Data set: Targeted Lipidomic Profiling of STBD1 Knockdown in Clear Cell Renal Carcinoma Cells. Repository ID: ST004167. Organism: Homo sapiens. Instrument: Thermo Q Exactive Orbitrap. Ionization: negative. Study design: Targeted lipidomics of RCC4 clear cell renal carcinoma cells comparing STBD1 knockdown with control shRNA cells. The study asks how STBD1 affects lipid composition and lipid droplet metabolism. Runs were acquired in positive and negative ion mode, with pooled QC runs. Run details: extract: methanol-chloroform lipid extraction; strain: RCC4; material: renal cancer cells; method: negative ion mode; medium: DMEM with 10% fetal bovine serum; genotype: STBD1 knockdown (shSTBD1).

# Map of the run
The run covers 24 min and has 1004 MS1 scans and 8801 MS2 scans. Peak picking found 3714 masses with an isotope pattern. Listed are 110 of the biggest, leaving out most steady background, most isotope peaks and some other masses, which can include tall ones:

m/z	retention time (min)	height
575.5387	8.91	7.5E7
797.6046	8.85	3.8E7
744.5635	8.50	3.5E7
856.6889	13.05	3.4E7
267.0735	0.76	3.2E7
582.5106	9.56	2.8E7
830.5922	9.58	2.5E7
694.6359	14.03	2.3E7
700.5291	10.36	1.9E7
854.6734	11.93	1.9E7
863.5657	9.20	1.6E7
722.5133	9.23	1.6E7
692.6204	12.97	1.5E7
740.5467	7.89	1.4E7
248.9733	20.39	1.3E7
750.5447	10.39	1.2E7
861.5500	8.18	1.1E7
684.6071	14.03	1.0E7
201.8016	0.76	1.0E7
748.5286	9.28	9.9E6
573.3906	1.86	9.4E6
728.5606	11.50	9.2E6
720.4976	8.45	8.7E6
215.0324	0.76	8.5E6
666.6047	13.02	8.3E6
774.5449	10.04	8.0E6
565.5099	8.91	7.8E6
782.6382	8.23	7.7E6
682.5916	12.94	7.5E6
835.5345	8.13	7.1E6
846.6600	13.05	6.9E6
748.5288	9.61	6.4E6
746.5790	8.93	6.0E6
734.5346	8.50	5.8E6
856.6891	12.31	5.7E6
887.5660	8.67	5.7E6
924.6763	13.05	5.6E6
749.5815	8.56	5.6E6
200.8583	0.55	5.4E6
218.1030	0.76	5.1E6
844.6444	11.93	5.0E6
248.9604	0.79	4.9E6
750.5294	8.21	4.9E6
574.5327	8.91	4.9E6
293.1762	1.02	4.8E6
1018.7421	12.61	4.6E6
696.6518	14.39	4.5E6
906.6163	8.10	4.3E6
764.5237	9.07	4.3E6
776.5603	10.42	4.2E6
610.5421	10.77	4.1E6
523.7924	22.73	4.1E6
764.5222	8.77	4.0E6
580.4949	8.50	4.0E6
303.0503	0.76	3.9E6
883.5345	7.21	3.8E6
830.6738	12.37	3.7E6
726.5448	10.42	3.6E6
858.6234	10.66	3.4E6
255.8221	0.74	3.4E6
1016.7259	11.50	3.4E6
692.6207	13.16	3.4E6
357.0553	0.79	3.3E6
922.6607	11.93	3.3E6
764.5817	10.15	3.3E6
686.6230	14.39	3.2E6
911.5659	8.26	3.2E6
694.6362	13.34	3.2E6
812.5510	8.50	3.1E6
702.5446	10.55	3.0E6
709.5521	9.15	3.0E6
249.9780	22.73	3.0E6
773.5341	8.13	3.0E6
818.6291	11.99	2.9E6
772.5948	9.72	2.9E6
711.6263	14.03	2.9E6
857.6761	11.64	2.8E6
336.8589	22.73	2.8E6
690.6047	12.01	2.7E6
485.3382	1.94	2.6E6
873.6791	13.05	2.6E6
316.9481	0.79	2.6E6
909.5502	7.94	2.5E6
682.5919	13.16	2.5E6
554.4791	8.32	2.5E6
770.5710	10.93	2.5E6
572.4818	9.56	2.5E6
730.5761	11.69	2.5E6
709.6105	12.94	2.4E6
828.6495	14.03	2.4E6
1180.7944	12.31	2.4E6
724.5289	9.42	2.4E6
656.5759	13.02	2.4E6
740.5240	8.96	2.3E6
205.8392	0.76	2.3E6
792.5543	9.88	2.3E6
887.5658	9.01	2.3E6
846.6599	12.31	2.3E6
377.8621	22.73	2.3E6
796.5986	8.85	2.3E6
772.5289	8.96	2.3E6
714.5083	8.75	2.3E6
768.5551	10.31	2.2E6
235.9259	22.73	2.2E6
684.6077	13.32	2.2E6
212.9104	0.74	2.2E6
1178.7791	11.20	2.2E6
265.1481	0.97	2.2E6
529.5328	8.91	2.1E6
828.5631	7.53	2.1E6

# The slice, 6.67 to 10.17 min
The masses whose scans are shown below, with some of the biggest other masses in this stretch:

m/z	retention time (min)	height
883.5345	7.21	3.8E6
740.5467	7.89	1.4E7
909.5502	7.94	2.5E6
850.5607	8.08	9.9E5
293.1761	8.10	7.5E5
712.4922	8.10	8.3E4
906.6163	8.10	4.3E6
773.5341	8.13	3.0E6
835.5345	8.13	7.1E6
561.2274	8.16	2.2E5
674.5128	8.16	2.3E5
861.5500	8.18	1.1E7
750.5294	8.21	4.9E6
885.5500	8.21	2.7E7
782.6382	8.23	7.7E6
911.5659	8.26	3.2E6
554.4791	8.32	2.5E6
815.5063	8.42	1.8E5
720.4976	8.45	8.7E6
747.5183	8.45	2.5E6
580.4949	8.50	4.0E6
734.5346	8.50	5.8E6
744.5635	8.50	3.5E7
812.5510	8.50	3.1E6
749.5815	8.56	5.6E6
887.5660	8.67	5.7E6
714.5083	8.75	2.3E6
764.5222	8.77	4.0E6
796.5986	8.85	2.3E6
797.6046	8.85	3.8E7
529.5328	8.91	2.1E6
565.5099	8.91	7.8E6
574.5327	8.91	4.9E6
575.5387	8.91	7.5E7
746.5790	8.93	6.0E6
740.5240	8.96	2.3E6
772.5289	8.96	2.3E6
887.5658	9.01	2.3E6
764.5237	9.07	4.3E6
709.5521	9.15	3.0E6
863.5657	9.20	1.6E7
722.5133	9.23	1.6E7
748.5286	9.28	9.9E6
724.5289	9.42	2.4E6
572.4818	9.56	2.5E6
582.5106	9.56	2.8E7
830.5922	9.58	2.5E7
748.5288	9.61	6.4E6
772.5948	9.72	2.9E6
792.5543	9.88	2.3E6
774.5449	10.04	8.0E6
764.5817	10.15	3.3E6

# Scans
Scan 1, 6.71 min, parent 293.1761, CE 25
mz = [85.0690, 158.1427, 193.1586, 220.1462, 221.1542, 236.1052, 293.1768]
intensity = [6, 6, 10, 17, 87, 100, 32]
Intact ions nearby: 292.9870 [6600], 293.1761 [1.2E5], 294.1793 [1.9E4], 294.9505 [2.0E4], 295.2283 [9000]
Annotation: Ion formula C17H25O4-; adduct and structure open.
Peak assignments:
- 220.1462 C14H20O2-•
- 221.1542 C14H21O2-
- 236.1052 C13H16O4-•
- 293.1768 precursor

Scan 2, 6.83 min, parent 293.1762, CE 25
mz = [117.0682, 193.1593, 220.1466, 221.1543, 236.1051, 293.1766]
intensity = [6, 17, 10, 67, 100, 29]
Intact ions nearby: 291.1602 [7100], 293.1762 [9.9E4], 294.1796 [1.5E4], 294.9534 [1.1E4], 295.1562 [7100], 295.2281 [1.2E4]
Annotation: Ion formula C17H25O4-; adduct and structure open.
Peak assignments:
- 193.1593 C13H21O-
- 220.1466 C14H20O2-•
- 221.1543 C14H21O2-
- 236.1051 C13H16O4-•
- 293.1766 precursor

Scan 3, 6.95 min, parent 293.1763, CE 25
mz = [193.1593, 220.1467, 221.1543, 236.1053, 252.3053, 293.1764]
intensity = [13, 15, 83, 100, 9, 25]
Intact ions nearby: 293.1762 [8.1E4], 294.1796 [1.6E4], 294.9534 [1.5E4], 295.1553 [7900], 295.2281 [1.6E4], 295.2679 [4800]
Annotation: Ion formula C17H25O4-; adduct and structure open.
Peak assignments:
- 193.1593 C13H21O-
- 220.1467 C14H20O2-•
- 221.1543 C14H21O2-
- 236.1053 C13H16O4-•
- 293.1764 precursor

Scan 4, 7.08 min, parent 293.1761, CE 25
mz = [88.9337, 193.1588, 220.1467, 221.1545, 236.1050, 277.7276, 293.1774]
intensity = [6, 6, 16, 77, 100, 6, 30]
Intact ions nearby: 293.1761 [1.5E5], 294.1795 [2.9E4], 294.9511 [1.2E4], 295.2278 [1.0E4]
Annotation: Ion formula C17H25O4-; adduct and structure open.
Peak assignments:
- 193.1588 C13H21O-
- 220.1467 C14H20O2-•
- 221.1545 C14H21O2-
- 236.1050 C13H16O4-•
- 293.1774 precursor

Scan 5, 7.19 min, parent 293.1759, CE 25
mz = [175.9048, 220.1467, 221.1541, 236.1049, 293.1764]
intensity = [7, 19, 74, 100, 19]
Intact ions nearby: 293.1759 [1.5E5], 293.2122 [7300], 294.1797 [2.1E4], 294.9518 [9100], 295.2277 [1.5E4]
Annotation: C17H25O4-; most likely C17H26O4 as [M-H]-. No structure assigned.
Ranked candidates for C17H26O4 [M-H]-:
- CC(C)(C)C1=CC(O)(CCC(=O)O)C=C(C(C)(C)C)C1=O, p=37%
- CCOC(=O)C1=CC(O)(C(C)(C)C)C(=O)C(C(C)(C)C)=C1, p=4%
- (3,5-ditert-butyl-4-hydroxyphenyl) 3-hydroxypropanoate, CC(C)(C)c1cc(OC(=O)CCO)cc(C(C)(C)C)c1O, p=4%
- something else, p=55%
Peak assignments:
- 220.1467 C14H20O2-•
- 221.1541 C14H21O2-
- 236.1049 C13H16O4-•
- 293.1764 precursor

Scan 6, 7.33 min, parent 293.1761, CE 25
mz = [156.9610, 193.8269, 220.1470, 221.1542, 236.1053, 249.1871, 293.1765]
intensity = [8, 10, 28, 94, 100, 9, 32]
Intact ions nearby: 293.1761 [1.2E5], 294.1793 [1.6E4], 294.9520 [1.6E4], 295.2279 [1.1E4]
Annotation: Ion formula C17H25O4-; adduct and structure open.
Peak assignments:
- 220.1470 C14H20O2-•
- 221.1542 C14H21O2-
- 236.1053 C13H16O4-•
- 293.1765 precursor

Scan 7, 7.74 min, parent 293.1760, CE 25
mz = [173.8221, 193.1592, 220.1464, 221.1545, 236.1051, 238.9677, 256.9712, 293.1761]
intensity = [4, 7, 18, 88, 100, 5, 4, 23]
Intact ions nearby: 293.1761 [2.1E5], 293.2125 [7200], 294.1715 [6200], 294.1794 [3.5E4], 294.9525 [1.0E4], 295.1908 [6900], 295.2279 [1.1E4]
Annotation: Ion formula C17H25O4-; adduct and structure open.
Peak assignments:
- 193.1592 C13H21O-
- 220.1464 C14H20O2-•
- 221.1545 C14H21O2-
- 236.1051 C13H16O4-•
- 293.1761 precursor

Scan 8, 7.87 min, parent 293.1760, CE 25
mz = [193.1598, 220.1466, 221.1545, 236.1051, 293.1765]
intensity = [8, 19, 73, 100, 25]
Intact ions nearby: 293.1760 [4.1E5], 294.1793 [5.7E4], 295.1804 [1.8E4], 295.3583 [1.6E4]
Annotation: Ion formula C17H25O4-; adduct and structure open.
Peak assignments:
- 193.1598 C13H21O-
- 220.1466 C14H20O2-•
- 221.1545 C14H21O2-
- 236.1051 C13H16O4-•
- 293.1765 precursor

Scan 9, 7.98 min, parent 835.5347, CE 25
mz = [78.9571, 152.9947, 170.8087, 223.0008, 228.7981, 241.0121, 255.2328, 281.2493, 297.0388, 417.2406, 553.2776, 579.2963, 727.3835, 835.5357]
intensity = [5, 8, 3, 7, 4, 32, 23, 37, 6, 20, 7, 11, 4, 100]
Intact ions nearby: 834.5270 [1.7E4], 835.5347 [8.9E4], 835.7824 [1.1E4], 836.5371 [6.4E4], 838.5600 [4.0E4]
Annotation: PI 16:0_18:1, C43H81O13P, [M-H]-; phosphatidylinositol by its class-specific fragments. Chain lengths come from the fragments; sn-positions and double-bond positions are open.
Peak assignments:
- 223.0008 C6H8O7P-
- 241.0121 C6H10O8P-
- 255.2328 C16H31O2-
- 281.2493 C18H33O2-
- 297.0388 C9H14O9P-
- 417.2406 C21H38O6P-
- 553.2776 C25H46O11P-
- 835.5357 precursor

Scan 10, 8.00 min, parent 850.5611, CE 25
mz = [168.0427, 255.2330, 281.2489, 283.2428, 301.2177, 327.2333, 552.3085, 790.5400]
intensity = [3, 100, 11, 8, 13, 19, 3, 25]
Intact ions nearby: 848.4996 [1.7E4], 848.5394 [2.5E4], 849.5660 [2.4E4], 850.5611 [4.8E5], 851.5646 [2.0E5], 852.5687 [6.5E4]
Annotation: Level 3: PC 38:6 | C46H80NO8P | [M+HCOO]-. Sum composition; the individual chains are not resolved.
Peak assignments:
- 255.2330 C16H31O2-
- 281.2489 C18H33O2-
- 283.2428 C21H31-
- 301.2177 C20H29O2-
- 327.2333 C22H31O2-
- 790.5400 C45H77NO8P-

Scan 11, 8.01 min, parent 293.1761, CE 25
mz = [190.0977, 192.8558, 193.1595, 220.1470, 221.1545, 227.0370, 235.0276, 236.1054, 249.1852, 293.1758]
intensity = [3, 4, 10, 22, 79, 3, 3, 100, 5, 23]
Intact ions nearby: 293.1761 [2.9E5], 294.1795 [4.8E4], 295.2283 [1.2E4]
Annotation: Ion formula C17H25O4-; adduct and structure open.
Peak assignments:
- 193.1595 C13H21O-
- 220.1470 C14H20O2-•
- 221.1545 C14H21O2-
- 236.1054 C13H16O4-•
- 249.1852 C16H25O2-
- 293.1758 precursor

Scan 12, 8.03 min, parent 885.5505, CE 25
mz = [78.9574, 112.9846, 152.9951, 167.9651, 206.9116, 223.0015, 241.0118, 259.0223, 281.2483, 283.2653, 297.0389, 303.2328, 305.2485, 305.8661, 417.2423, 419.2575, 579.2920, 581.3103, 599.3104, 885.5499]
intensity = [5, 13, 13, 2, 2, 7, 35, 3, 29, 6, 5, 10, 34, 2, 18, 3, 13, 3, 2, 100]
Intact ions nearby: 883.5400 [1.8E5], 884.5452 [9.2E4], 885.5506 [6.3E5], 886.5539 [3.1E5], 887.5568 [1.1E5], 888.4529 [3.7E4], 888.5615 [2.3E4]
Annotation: PI 18:1_20:3, C47H83O13P, [M-H]-; phosphatidylinositol by its class-specific fragments.
Peak assignments:
- 152.9951 C3H6O5P-
- 223.0015 C6H8O7P-
- 241.0118 C6H10O8P-
- 259.0223 C6H12O9P-
- 281.2483 C18H33O2-
- 297.0389 C9H14O9P-
- 303.2328 C20H31O2-
- 305.2485 C20H33O2-
- 419.2575 C21H40O6P-
- 581.3103 C27H50O11P-
- 885.5499 precursor

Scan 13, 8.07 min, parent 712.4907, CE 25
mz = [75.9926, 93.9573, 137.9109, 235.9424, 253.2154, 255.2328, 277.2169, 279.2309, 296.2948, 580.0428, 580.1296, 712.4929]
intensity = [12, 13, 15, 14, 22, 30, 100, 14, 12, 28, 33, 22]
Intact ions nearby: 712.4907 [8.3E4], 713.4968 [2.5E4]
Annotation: Tentative composition C39H71NO8P-.

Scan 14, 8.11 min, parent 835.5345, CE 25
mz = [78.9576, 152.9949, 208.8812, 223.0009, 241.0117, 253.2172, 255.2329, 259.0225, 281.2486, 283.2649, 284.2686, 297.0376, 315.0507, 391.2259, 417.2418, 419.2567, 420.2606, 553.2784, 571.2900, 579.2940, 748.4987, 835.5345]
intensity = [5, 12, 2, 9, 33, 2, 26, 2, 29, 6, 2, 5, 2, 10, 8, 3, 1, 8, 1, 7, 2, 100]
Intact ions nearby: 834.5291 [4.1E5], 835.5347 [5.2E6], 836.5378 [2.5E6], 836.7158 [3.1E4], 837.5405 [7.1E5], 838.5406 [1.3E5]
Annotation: Ion formula C46H77NO10P-; adduct and structure open. Likely class: Glycerophospholipids. What was isolated is the M+1 isotope of that ion.

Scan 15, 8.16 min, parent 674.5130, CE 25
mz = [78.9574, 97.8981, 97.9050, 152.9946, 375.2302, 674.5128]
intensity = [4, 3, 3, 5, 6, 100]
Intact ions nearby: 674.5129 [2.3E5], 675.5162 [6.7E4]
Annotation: C37H73NO7P-; most likely C37H74NO7P as [M-H]-. No structure assigned.

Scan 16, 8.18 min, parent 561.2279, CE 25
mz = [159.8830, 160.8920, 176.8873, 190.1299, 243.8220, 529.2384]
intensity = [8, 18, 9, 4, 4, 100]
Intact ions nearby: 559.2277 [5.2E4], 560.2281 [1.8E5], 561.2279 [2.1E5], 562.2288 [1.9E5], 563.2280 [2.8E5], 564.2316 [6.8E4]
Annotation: No formula scored well. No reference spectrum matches.

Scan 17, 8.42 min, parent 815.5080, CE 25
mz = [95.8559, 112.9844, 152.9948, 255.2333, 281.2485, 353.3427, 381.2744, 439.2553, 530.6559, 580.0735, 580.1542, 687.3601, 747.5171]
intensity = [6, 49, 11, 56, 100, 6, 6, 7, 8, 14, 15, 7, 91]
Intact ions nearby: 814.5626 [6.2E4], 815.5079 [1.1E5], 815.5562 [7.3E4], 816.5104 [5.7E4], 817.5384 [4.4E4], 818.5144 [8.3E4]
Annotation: Tentative composition C41H77NaO12P-.
Peak assignments:
- 255.2333 C16H31O2-
- 281.2485 C18H33O2-
- 353.3427 C23H45O2-

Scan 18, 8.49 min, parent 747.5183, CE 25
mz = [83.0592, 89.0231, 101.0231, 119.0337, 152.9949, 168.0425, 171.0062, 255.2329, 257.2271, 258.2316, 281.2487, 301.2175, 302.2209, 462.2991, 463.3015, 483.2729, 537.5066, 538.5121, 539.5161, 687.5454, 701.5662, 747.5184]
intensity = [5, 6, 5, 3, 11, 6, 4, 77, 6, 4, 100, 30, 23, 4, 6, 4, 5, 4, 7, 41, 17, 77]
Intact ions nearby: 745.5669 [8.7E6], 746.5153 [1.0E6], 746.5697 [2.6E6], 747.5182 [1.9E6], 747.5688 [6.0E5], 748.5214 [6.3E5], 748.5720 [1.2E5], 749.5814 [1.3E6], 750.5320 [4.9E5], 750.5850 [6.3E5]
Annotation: Lipid: PG 16:0_18:1 (C40H77O10P, [M-H]-). Chain lengths come from the fragments; sn-positions and double-bond positions are open.
Peak assignments:
- 152.9949 C3H6O5P-
- 255.2329 C16H31O2-
- 257.2271 C19H29-
- 281.2487 C18H33O2-
- 301.2175 C20H29O2-
- 747.5184 precursor

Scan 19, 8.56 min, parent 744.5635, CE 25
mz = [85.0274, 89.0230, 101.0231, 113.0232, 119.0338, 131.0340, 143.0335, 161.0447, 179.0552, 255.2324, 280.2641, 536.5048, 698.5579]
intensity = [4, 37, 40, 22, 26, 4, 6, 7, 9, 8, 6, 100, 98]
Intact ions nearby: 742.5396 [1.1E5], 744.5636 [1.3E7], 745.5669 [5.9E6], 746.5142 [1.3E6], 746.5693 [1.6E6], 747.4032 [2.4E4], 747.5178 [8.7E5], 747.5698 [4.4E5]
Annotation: Tentative composition C41H78NO10-. A better scan would help confirm this.
Peak assignments:
- 161.0447 C6H9O5-
- 179.0552 C6H11O6-
- 255.2324 C16H31O2-
- 280.2641 C18H34NO-
- 536.5048 C34H66NO3-
- 698.5579 C40H76NO8-

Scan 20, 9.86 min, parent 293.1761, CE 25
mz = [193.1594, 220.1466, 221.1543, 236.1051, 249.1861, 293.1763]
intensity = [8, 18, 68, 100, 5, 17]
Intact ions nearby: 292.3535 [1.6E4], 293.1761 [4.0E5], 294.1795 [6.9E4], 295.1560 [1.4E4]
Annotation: Ion formula C17H25O4-; adduct and structure open.
Peak assignments:
- 193.1594 C13H21O-
- 220.1466 C14H20O2-•
- 221.1543 C14H21O2-
- 236.1051 C13H16O4-•
- 249.1861 C16H25O2-
- 293.1763 precursor

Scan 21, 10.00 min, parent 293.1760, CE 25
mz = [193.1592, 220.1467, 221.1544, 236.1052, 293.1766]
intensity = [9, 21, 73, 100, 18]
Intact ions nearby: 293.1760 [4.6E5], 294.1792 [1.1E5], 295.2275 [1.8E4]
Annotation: Ion formula C17H25O4-; adduct and structure open.
Peak assignments:
- 193.1592 C13H21O-
- 220.1467 C14H20O2-•
- 221.1544 C14H21O2-
- 236.1052 C13H16O4-•
- 293.1766 precursor

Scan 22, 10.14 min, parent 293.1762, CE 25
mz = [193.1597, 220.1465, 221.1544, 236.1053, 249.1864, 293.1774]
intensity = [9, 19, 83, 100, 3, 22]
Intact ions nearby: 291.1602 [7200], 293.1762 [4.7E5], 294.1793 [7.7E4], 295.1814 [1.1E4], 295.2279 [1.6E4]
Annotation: Ion formula C17H25O4-; adduct and structure open.
Peak assignments:
- 193.1597 C13H21O-
- 220.1465 C14H20O2-•
- 221.1544 C14H21O2-
- 236.1053 C13H16O4-•
- 293.1774 precursor

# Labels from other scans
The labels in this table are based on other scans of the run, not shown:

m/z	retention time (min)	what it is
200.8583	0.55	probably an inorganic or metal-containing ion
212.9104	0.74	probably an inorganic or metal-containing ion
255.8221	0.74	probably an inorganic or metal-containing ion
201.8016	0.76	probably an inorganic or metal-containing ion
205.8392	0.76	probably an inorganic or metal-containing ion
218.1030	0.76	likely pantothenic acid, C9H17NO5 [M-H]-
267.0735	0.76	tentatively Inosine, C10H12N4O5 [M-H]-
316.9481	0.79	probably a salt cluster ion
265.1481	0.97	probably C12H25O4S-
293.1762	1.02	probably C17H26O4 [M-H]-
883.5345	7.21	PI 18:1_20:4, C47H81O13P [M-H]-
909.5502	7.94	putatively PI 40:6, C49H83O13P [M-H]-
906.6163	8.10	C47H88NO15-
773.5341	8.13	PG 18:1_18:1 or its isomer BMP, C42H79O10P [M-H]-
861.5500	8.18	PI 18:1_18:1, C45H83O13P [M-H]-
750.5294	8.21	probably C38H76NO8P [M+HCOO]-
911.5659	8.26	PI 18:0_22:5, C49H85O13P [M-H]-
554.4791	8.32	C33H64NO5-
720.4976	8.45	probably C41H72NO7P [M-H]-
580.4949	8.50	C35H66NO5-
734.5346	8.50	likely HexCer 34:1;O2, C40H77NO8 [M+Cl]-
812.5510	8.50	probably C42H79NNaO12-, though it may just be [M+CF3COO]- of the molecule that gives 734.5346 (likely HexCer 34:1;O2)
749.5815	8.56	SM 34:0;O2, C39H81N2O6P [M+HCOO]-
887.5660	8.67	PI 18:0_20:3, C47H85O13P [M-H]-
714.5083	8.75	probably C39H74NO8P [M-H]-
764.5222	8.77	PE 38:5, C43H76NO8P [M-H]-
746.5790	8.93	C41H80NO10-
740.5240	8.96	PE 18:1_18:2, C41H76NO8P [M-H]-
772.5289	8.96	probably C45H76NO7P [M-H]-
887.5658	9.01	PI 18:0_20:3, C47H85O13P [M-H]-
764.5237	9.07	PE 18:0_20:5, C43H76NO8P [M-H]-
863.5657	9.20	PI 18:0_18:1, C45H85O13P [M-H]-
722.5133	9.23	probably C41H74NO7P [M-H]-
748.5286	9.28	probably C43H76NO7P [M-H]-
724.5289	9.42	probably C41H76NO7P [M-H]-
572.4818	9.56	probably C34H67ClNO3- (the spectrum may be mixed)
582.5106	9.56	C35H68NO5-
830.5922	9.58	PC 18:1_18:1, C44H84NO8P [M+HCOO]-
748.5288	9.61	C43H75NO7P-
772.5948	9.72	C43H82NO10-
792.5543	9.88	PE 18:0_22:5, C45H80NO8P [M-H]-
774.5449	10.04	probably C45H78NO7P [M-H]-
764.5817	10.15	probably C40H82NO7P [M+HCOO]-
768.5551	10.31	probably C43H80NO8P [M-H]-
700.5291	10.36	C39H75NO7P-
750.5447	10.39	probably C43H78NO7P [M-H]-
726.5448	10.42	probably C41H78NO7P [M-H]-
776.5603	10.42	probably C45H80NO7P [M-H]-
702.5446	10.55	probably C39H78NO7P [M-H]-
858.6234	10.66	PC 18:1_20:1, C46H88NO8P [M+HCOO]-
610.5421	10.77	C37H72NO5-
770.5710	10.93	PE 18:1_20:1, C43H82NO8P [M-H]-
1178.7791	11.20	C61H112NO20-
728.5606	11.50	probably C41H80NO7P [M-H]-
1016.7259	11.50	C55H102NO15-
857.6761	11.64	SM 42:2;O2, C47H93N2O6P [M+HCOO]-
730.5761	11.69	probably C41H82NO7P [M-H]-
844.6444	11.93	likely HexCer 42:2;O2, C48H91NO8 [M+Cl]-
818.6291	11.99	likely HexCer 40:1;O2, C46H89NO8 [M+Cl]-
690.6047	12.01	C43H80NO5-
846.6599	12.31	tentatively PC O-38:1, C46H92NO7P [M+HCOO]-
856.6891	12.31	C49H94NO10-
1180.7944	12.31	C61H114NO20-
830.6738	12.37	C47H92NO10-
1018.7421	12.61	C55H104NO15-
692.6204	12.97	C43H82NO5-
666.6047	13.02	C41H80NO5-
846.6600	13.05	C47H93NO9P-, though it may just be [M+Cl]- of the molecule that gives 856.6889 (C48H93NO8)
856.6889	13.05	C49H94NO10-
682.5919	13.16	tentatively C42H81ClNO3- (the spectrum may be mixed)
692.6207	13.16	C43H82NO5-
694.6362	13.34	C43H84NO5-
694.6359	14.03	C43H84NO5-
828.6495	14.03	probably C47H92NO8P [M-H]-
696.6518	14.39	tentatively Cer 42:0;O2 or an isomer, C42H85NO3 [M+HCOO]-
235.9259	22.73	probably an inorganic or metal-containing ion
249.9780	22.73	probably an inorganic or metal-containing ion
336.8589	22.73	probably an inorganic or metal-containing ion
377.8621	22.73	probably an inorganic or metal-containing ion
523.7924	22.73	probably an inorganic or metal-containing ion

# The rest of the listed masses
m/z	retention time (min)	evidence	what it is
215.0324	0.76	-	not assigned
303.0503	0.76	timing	probably [M+Cl]- of the molecule that gives 267.0735 (tentatively Inosine)
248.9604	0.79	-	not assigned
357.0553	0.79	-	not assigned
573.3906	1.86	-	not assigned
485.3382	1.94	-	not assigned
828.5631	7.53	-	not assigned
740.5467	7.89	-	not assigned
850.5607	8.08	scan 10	PC 38:6, C46H80NO8P [M+HCOO]-
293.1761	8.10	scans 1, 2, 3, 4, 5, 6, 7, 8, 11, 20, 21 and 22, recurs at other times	probably C17H26O4 [M-H]- (perhaps background, or a peak's tail)
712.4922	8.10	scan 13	tentatively C39H71NO8P-
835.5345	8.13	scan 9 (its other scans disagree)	PI 16:0_18:1, C43H81O13P [M-H]-
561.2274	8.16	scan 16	not assigned
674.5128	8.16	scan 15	probably C37H74NO7P [M-H]-
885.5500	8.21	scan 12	PI 18:1_20:3, C47H83O13P [M-H]-
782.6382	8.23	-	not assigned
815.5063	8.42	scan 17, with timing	probably [M-H+HCOONa]- of the molecule that gives 747.5183 (PG 16:0_18:1 or its isomer BMP)
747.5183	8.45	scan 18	PG 16:0_18:1 or its isomer BMP, C40H77O10P [M-H]-
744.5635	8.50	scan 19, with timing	probably [M+HCOO]- of the molecule that gives 734.5346 (likely HexCer 34:1;O2)
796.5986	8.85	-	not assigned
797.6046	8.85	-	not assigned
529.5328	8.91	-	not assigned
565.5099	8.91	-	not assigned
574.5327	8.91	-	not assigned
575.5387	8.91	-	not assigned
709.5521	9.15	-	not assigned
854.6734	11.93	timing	probably [M+HCOO]- of the molecule that gives 844.6444 (likely HexCer 42:2;O2)
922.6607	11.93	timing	probably [M+CF3COO]- of the molecule that gives 844.6444 (likely HexCer 42:2;O2)
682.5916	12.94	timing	probably [M+Cl]- of the molecule that gives 692.6204 (C42H81NO3)
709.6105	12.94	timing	probably [M+NO3]- of the molecule that gives 692.6204 (C42H81NO3)
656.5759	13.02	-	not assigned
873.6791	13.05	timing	probably [M+NO3]- of the molecule that gives 856.6889 (C48H93NO8)
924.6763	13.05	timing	probably [M+HCOO+HCOONa]- of the molecule that gives 856.6889 (C48H93NO8)
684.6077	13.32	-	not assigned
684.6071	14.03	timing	probably [M+Cl]- of the molecule that gives 694.6359 (C42H83NO3)
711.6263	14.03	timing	probably [M+NO3]- of the molecule that gives 694.6359 (C42H83NO3)
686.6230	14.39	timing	probably [M+Cl]- of the molecule that gives 696.6518 (tentatively Cer 42:0;O2 or an isomer)
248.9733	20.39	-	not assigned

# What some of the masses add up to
- At 0.76 min, 2 masses probably come from one molecule, tentatively Inosine (C10H12N4O5): 267.0735 [M-H]- and 303.0503 [M+Cl]-.
- At 8.45 min, 2 masses probably come from one molecule, PG 16:0_18:1 or its isomer BMP (C40H77O10P): 747.5183 [M-H]- and 815.5063 [M-H+HCOONa]-.
- At 8.50 min, 2 masses probably come from one molecule, likely HexCer 34:1;O2 (C40H77NO8): 734.5346 [M+Cl]- and 744.5635 [M+HCOO]-.
- At 11.93 min, 3 masses probably come from one molecule, likely HexCer 42:2;O2 (C48H91NO8): 844.6444 [M+Cl]-, 854.6734 [M+HCOO]- and 922.6607 [M+CF3COO]-.
- At 12.97 min, 3 masses probably come from one molecule, C42H81NO3: 692.6204 [M+HCOO]-, 682.5916 [M+Cl]- and 709.6105 [M+NO3]-.
- At 13.05 min, 3 masses probably come from one molecule, C48H93NO8: 856.6889 [M+HCOO]-, 873.6791 [M+NO3]- and 924.6763 [M+HCOO+HCOONa]-.
- At 14.03 min, 3 masses probably come from one molecule, C42H83NO3: 694.6359 [M+HCOO]-, 684.6071 [M+Cl]- and 711.6263 [M+NO3]-.
- At 14.39 min, 2 masses probably come from one molecule, tentatively Cer 42:0;O2 or an isomer (C42H85NO3): 696.6518 [M+HCOO]- and 686.6230 [M+Cl]-.